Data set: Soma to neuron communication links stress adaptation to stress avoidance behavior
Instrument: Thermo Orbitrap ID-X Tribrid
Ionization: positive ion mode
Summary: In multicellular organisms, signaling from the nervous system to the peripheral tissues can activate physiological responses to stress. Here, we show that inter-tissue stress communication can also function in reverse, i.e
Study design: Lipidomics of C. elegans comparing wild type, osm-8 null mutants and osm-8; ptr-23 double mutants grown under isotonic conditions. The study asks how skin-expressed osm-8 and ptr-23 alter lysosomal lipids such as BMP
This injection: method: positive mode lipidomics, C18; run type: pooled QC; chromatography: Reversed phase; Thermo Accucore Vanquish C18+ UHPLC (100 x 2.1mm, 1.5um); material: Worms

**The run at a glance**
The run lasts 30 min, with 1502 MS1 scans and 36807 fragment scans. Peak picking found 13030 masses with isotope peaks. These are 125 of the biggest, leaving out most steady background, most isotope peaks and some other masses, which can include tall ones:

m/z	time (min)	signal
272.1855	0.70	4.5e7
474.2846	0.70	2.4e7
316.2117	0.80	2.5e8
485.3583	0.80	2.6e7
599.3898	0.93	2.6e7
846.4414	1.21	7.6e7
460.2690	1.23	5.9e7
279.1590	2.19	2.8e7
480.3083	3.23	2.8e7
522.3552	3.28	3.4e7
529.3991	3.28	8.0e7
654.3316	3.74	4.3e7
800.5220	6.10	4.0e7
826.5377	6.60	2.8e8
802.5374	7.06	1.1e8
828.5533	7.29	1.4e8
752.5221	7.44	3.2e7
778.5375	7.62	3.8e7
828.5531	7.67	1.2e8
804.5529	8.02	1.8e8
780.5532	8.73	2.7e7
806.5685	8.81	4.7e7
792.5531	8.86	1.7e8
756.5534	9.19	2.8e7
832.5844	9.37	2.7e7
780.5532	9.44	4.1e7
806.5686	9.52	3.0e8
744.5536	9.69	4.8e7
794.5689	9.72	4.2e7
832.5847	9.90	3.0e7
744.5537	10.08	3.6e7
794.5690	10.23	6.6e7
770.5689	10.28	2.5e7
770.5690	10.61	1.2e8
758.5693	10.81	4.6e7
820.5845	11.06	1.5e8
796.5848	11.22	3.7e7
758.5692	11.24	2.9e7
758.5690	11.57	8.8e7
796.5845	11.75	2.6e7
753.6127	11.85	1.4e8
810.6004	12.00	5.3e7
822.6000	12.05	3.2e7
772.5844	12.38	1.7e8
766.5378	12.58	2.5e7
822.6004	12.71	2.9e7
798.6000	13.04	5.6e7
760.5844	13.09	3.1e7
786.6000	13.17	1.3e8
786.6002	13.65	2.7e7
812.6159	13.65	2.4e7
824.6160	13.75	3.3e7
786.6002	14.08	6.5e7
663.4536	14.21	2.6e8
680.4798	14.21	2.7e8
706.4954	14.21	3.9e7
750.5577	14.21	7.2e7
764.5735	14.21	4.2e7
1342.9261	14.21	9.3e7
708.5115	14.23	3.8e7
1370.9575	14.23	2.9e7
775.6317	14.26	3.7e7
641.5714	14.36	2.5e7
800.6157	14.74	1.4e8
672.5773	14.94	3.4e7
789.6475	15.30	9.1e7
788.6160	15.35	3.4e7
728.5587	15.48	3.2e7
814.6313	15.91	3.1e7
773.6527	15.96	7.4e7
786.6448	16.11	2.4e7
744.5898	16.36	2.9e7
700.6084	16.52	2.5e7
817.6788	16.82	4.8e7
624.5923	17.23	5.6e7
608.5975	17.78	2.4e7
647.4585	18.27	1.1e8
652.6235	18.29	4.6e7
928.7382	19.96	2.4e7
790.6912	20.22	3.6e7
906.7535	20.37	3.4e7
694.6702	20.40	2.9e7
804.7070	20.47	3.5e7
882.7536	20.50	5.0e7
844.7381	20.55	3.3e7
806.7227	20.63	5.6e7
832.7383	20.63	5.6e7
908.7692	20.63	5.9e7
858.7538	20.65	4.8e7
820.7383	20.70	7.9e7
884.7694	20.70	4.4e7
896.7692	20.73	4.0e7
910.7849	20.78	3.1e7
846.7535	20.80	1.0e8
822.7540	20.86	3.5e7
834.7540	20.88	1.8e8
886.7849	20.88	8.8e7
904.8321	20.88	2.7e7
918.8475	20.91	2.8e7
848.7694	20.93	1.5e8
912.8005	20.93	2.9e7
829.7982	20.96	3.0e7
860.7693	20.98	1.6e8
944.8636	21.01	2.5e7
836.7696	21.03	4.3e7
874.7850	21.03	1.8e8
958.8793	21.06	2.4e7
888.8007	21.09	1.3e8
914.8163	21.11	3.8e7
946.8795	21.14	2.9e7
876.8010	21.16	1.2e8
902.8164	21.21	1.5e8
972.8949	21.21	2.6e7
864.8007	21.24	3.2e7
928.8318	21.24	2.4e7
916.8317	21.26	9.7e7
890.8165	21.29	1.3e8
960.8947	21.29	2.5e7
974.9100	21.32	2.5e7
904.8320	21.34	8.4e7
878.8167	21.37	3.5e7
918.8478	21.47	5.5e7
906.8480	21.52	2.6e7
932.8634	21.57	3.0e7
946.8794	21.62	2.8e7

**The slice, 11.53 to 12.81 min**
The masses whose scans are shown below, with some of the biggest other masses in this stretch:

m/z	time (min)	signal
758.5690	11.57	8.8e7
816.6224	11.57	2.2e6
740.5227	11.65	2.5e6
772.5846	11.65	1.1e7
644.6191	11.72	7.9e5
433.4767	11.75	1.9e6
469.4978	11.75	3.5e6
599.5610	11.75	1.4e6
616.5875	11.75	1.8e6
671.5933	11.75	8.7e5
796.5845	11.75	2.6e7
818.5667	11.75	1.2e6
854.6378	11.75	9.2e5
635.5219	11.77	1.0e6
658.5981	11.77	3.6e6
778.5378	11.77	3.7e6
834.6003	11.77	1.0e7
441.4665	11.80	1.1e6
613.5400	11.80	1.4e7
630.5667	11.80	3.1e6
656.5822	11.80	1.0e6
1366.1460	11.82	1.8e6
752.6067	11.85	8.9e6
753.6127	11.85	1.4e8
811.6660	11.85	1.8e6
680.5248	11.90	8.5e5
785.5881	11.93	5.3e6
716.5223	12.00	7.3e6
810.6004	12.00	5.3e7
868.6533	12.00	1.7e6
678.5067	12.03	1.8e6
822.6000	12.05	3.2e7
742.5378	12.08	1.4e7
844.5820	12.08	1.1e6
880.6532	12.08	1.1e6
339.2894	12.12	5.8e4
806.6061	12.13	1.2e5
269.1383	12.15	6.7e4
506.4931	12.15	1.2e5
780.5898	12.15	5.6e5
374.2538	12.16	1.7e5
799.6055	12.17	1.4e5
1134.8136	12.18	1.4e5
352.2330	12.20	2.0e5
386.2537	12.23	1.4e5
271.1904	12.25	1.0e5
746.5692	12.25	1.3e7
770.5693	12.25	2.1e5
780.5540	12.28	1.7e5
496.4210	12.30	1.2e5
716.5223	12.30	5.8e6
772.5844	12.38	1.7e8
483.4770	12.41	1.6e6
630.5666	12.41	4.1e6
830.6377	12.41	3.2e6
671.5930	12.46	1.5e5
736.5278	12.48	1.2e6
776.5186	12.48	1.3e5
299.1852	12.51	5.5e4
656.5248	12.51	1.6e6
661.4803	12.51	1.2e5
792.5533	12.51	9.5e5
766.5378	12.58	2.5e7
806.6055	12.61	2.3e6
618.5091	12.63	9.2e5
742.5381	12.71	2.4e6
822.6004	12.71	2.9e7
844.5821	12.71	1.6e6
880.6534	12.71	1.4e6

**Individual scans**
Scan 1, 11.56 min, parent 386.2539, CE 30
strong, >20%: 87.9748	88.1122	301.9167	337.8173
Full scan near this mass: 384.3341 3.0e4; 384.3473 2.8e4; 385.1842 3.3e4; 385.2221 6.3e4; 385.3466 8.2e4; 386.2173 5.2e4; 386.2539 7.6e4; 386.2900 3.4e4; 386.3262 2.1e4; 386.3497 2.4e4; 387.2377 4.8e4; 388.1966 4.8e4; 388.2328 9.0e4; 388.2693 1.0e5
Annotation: Ion formula probably C20H36NO6+. A better scan would help confirm this. Much of the strong signal is not assigned to this ion. The spectrum may be mixed.

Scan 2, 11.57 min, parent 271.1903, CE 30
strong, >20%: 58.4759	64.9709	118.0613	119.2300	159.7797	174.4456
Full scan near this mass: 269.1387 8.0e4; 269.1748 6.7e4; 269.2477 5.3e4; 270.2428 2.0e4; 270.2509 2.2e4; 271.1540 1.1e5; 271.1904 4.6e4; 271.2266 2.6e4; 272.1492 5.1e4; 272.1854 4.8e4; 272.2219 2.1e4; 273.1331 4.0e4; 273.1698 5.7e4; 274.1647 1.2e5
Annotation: Ion formula probably C15H27O4+. Another ion of the same compound would help confirm this. Much of the strong signal is not assigned to this ion. The spectrum may be mixed.

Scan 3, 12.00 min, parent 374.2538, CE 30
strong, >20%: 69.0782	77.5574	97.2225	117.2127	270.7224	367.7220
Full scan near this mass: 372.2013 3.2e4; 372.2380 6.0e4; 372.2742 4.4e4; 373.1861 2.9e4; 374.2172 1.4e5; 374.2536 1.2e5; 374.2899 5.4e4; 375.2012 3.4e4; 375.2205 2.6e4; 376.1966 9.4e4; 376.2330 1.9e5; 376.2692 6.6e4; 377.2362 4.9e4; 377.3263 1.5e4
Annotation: Ion formula probably C19H36NO6+. A better scan would help confirm this. Much of the strong signal is not assigned to this ion. The spectrum may be mixed.

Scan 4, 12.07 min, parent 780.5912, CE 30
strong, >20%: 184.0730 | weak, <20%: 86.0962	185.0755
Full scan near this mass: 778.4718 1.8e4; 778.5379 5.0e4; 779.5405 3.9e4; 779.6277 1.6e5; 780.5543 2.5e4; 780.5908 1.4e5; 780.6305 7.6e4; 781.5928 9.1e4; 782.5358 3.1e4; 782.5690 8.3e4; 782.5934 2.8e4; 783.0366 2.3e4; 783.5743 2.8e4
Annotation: Likely formula C45H82NO7P ([M+H]+, ion C45H83NO7P+). Likely class: Glycerophospholipids.
Annotated peaks:
  m/z 184.0730 C5H15NO4P+

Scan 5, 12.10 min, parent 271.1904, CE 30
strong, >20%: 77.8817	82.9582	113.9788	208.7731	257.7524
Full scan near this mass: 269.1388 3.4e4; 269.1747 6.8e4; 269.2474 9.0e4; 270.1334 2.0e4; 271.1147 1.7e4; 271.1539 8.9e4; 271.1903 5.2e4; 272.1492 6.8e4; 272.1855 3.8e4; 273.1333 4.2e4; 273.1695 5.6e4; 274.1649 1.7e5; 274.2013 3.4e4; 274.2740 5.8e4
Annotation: Ion formula probably C15H27O4+. Another ion of the same compound would help confirm this. Much of the strong signal is not assigned to this ion. The spectrum may be mixed.

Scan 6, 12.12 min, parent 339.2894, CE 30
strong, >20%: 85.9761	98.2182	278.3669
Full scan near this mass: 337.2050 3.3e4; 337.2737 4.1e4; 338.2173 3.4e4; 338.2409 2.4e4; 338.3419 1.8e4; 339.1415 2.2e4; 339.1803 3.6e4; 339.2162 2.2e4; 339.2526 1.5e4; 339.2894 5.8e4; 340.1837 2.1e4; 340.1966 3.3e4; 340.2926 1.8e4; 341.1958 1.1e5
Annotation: Ion formula probably C21H39O3+. Possibly formed in the source. Much of the strong signal is not assigned to this ion. The spectrum may be mixed.

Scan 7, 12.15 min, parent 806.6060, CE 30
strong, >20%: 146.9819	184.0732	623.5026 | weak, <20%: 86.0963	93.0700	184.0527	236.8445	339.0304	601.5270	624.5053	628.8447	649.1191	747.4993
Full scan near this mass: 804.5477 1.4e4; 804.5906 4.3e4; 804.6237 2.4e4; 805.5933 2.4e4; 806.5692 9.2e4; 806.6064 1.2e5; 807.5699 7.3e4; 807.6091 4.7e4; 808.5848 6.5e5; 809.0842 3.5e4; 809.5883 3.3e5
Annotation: Likely formula C47H84NO7P ([M+H]+, ion C47H85NO7P+).
Annotated peaks:
  m/z 623.5026 C41H67O4+
  m/z 184.0732 C5H15NO4P+
  m/z 93.0700 C7H9+
  m/z 86.0963 C5H12N+

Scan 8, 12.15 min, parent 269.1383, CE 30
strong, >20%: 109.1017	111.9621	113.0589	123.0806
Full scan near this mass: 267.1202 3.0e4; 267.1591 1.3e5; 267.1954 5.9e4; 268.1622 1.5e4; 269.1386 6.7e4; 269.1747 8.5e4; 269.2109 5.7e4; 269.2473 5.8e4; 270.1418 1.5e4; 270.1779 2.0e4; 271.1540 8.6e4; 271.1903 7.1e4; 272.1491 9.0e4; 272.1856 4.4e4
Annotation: Ion formula probably C14H21O5+. The spectrum may be mixed.
Annotated peaks:
  m/z 123.0806 C8H11O+
  m/z 113.0589 C6H9O2+
  m/z 109.1017 C8H13+

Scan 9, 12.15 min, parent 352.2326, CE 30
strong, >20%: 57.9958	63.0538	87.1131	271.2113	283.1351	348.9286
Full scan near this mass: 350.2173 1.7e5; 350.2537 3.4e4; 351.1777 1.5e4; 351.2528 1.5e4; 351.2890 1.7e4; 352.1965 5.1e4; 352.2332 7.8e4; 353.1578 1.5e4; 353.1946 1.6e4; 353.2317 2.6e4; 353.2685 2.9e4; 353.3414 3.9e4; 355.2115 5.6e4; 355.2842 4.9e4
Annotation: Ion formula probably C16H34NO7+. Another ion of the same compound would help confirm this. Much of the strong signal is not assigned to this ion.

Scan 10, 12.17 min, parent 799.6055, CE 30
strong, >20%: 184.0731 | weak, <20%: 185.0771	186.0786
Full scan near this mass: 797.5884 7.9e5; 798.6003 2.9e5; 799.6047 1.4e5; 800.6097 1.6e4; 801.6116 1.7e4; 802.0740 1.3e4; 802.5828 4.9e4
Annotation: Ion formula probably C45H85NO8P+.

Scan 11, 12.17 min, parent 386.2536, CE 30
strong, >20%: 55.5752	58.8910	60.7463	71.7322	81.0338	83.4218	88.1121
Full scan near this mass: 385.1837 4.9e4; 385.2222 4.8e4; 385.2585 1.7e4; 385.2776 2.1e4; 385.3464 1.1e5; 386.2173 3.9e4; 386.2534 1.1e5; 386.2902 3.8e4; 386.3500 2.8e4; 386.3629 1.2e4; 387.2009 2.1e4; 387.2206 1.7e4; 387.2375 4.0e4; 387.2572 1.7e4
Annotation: Ion formula probably C20H36NO6+. A better scan would help confirm this. Much of the strong signal is not assigned to this ion. The spectrum may be mixed.

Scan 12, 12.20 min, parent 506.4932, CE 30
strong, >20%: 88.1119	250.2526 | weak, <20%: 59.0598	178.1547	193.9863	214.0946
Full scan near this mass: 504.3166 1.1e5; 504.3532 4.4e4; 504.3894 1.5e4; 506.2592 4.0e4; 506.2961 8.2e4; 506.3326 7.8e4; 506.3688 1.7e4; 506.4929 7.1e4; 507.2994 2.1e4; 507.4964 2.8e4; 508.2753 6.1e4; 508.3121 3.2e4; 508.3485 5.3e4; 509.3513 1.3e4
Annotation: Likely formula C33H65NO3 ([M+H-H2O]+, ion C33H64NO2+). The spectrum may be mixed.
Annotated peaks:
  m/z 250.2526 C17H32N+
  m/z 88.1119 C5H14N+

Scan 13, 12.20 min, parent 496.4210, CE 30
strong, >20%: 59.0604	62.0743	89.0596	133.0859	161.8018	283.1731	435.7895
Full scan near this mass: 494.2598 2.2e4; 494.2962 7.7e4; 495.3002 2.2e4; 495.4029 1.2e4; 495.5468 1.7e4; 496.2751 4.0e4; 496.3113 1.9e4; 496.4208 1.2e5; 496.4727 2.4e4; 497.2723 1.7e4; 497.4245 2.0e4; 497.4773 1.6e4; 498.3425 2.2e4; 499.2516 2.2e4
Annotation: Ion formula probably C26H58NO7+. A better scan would help confirm this. Much of the strong signal is not assigned to this ion.

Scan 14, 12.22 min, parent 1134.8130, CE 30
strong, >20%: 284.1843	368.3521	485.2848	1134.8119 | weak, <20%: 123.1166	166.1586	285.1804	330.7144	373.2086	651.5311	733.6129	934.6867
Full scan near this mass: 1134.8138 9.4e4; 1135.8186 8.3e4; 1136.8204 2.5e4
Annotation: Fragments with one fitting formula: 166.1586 C11H20N+, 123.1166 C9H15+.

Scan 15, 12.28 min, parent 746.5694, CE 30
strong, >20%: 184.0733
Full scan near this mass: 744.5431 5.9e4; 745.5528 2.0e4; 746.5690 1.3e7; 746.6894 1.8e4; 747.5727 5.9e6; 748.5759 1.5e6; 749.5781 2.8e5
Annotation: [M+H]+ of PC 33:1, C41H80NO8P.
Annotated peaks:
  m/z 184.0733 C5H15NO4P+

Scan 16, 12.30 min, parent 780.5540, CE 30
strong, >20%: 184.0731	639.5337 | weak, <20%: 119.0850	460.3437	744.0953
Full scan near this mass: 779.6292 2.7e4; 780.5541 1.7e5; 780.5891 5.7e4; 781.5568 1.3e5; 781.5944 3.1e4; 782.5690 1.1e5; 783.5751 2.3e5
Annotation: The ion is C44H79NO8P+. Likely class: Glycerophospholipids.
Annotated peaks:
  m/z 639.5337 C42H71O4+
  m/z 184.0731 C5H15NO4P+
  m/z 119.0850 C9H11+

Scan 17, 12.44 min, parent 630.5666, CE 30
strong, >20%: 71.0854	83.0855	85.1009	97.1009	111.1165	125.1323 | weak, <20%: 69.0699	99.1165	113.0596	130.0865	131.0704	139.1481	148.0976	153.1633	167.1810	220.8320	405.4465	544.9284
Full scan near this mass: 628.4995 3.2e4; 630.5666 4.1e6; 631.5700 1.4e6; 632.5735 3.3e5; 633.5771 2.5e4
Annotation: The ion is C37H76NO6+.
Annotated peaks:
  m/z 153.1633 C11H21+
  m/z 139.1481 C10H19+
  m/z 131.0704 C6H11O3+
  m/z 125.1323 C9H17+
  m/z 113.0596 C6H9O2+
  m/z 111.1165 C8H15+
  m/z 99.1165 C7H15+
  m/z 97.1009 C7H13+
  m/z 85.1009 C6H13+
  m/z 83.0855 C6H11+
  m/z 71.0854 C5H11+
  m/z 69.0699 C5H9+

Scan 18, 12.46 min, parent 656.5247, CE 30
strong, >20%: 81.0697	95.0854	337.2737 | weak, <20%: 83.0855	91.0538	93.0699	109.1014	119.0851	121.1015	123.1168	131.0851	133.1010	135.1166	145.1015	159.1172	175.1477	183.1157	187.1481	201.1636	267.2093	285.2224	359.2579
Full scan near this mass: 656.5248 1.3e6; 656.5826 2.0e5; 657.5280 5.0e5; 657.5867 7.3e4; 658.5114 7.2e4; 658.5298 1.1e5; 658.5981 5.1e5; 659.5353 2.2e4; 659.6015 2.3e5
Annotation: Likely formula C41H66O5 ([M+NH4]+, ion C41H70NO5+). Likely class: Glycerolipids.
Annotated peaks:
  m/z 359.2579 C23H35O3+
  m/z 337.2737 C21H37O3+
  m/z 267.2093 C20H27+
  m/z 201.1636 C15H21+
  m/z 187.1481 C14H19+
  m/z 183.1157 C14H15+
  m/z 175.1477 C13H19+
  m/z 159.1172 C12H15+
  m/z 145.1015 C11H13+
  m/z 135.1166 C10H15+
  m/z 133.1010 C10H13+
  m/z 131.0851 C10H11+
  m/z 123.1168 C9H15+
  m/z 121.1015 C9H13+
  m/z 119.0851 C9H11+
  m/z 109.1014 C8H13+
  m/z 95.0854 C7H11+
  m/z 93.0699 C7H9+
  m/z 91.0538 C7H7+
  m/z 83.0855 C6H11+
  m/z 81.0697 C6H9+

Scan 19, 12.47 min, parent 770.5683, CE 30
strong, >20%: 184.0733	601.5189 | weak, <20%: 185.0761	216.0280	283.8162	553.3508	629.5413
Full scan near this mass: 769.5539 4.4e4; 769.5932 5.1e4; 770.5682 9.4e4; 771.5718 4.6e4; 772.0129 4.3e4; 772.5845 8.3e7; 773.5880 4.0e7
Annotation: Ion formula probably C43H81NO8P+. Likely class: Glycerophospholipids.
Annotated peaks:
  m/z 601.5189 C39H69O4+
  m/z 216.0280 C11H6NO4+
  m/z 184.0733 C5H15NO4P+

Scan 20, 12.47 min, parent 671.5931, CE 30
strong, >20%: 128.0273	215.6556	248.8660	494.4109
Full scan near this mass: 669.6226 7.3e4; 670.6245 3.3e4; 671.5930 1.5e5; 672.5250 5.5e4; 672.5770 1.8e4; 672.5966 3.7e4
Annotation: Ion formula probably C39H79N2O6+. Another ion of the same compound would help confirm this. Much of the strong signal is not assigned to this ion.

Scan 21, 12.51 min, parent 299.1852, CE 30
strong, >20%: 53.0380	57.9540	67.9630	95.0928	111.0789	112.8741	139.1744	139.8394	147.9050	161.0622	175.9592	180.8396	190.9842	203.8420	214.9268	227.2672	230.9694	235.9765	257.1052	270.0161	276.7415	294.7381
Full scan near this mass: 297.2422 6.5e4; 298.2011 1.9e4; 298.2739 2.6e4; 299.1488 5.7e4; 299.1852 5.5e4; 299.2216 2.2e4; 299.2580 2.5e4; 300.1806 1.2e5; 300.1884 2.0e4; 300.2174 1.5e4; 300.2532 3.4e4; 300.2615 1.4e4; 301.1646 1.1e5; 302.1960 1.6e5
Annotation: Ion formula probably C16H27O5+. Another ion of the same compound would help confirm this. Much of the strong signal is not assigned to this ion. The spectrum may be mixed.

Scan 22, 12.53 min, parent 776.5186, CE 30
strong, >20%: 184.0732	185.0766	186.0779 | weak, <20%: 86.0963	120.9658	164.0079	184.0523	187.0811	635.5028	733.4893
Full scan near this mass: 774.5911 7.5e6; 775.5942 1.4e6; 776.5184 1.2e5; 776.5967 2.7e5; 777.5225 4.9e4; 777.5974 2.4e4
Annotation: Ion formula probably C42H76NNaO8P+. Likely class: Glycerophospholipids. The spectrum may be mixed.
Annotated peaks:
  m/z 635.5028 C38H70NO4P+•
  m/z 164.0079 C2H8NNaO4P+
  m/z 86.0963 C5H12N+

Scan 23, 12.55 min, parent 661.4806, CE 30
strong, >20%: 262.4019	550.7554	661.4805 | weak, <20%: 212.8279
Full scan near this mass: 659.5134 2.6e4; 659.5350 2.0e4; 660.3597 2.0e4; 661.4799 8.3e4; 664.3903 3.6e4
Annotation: Comes out with scan 18, and the two masses fit one molecule, C41H66O5, as [M+NH4]+ there and [M+Na]+ here. So this ion is probably C41H66NaO5+.

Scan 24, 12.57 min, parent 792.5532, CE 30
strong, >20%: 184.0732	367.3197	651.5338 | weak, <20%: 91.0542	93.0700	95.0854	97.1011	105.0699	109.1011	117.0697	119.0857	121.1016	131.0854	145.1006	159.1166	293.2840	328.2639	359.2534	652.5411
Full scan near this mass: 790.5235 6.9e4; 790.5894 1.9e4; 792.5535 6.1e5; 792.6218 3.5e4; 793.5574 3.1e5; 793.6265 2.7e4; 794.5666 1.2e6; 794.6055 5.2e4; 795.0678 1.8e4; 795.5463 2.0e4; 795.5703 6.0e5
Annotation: The ion is C45H79NO8P+. Likely class: Glycerophospholipids.
Annotated peaks:
  m/z 652.5411 C39H75NO4P+
  m/z 651.5338 C43H71O4+
  m/z 367.3197 C23H43O3+
  m/z 293.2840 C20H37O+
  m/z 184.0732 C5H15NO4P+
  m/z 159.1166 C12H15+
  m/z 145.1006 C11H13+
  m/z 131.0854 C10H11+
  m/z 121.1016 C9H13+
  m/z 119.0857 C9H11+
  m/z 117.0697 C9H9+
  m/z 109.1011 C8H13+
  m/z 105.0699 C8H9+
  m/z 97.1011 C7H13+
  m/z 95.0854 C7H11+
  m/z 93.0700 C7H9+
  m/z 91.0542 C7H7+

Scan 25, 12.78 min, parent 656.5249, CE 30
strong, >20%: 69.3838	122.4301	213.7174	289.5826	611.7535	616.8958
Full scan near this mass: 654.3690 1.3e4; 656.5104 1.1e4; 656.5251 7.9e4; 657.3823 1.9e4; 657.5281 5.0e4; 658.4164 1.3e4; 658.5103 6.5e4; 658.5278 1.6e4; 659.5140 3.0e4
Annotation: Ion formula probably C41H70NO5+. A better scan would help confirm this. Much of the strong signal is not assigned to this ion.

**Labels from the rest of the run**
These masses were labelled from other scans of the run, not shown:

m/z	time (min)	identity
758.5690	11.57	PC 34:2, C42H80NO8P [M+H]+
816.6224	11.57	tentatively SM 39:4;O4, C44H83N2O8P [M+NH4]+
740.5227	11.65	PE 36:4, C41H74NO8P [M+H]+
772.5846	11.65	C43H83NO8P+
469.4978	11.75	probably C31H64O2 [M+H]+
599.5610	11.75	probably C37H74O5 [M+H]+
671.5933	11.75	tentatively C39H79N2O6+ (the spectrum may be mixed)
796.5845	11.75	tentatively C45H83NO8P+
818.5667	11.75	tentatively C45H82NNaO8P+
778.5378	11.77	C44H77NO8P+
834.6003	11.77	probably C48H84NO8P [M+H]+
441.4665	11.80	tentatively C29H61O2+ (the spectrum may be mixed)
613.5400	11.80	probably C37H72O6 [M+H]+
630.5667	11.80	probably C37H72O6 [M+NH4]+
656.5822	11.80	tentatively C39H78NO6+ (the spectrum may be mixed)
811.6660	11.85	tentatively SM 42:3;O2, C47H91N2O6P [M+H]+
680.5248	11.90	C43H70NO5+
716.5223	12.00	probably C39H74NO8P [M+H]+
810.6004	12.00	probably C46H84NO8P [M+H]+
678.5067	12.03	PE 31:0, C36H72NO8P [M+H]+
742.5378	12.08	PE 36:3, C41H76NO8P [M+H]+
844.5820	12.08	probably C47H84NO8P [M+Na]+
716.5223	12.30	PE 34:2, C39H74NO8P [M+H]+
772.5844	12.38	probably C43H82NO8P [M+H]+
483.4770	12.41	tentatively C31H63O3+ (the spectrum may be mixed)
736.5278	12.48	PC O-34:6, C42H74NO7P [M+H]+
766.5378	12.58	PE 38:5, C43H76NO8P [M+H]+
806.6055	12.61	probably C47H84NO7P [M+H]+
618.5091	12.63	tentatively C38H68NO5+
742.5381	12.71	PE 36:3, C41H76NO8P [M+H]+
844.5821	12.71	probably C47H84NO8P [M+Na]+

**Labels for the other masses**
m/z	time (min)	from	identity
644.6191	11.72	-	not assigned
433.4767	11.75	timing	probably [M+H-2H2O]+ of the molecule that gives 469.4978 (C31H64O2)
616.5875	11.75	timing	probably [M+NH4]+ of the molecule that gives 599.5610 (C37H74O5)
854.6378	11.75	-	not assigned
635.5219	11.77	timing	probably [M+Na]+ of the molecule that gives 613.5400 (C37H72O6)
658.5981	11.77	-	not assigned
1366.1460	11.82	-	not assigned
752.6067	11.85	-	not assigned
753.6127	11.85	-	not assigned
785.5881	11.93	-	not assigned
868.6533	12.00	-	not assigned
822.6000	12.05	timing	probably [M+H]+ of the molecule that gives 844.5820 (C47H84NO8P)
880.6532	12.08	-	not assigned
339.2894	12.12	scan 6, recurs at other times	tentatively C21H39O3+ (the spectrum may be mixed) (perhaps background, or a peak's tail)
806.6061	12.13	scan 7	probably C47H84NO7P [M+H]+
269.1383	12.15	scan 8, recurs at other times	tentatively C14H21O5+ (the spectrum may be mixed) (perhaps background, or a peak's tail)
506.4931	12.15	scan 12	probably C33H65NO3 [M+H-H2O]+ (the spectrum may be mixed)
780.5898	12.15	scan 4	probably C45H82NO7P [M+H]+
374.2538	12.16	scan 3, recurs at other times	tentatively C19H36NO6+ (the spectrum may be mixed) (perhaps background, or a peak's tail)
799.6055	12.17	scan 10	perhaps an isotope peak of C45H85NO8P+
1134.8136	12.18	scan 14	not assigned
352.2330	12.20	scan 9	tentatively C16H34NO7+ (the spectrum may be mixed)
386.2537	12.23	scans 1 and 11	tentatively C20H36NO6+ (the spectrum may be mixed)
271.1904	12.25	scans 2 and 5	tentatively C15H27O4+ (the spectrum may be mixed)
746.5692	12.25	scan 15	PC 33:1, C41H80NO8P [M+H]+
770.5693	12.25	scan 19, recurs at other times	tentatively C43H81NO8P+ (perhaps background, or a peak's tail)
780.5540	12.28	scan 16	C44H79NO8P+
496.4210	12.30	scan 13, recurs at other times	tentatively C26H58NO7+ (the spectrum may be mixed) (perhaps background, or a peak's tail)
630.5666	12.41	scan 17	C37H76NO6+
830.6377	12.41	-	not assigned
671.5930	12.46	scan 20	tentatively C39H79N2O6+ (the spectrum may be mixed)
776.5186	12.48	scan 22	tentatively C42H76NNaO8P+ (the spectrum may be mixed)
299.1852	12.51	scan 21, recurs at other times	tentatively C16H27O5+ (the spectrum may be mixed) (perhaps background, or a peak's tail)
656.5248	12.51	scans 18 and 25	probably C41H66O5 [M+NH4]+
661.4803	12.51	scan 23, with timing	probably [M+Na]+ of the molecule that gives 656.5248 (C41H66O5)
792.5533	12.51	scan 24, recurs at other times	C45H79NO8P+ (perhaps background, or a peak's tail)
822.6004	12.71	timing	probably [M+H]+ of the molecule that gives 844.5821 (C47H84NO8P)
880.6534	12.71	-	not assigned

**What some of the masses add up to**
- At 11.75 min, 2 masses probably come from one molecule, C31H64O2: 469.4978 [M+H]+ and 433.4767 [M+H-2H2O]+.
- At 11.75 min, 2 masses probably come from one molecule, C37H74O5: 599.5610 [M+H]+ and 616.5875 [M+NH4]+.
- At 11.80 min, 2 masses probably come from one molecule, C37H72O6: 613.5400 [M+H]+ and 635.5219 [M+Na]+.
- At 12.08 min, 2 masses probably come from one molecule, C47H84NO8P: 844.5820 [M+Na]+ and 822.6000 [M+H]+.
- At 12.51 min, 2 masses probably come from one molecule, C41H66O5: 656.5248 [M+NH4]+ and 661.4803 [M+Na]+.
- At 12.71 min, 2 masses probably come from one molecule, C47H84NO8P: 844.5821 [M+Na]+ and 822.6004 [M+H]+.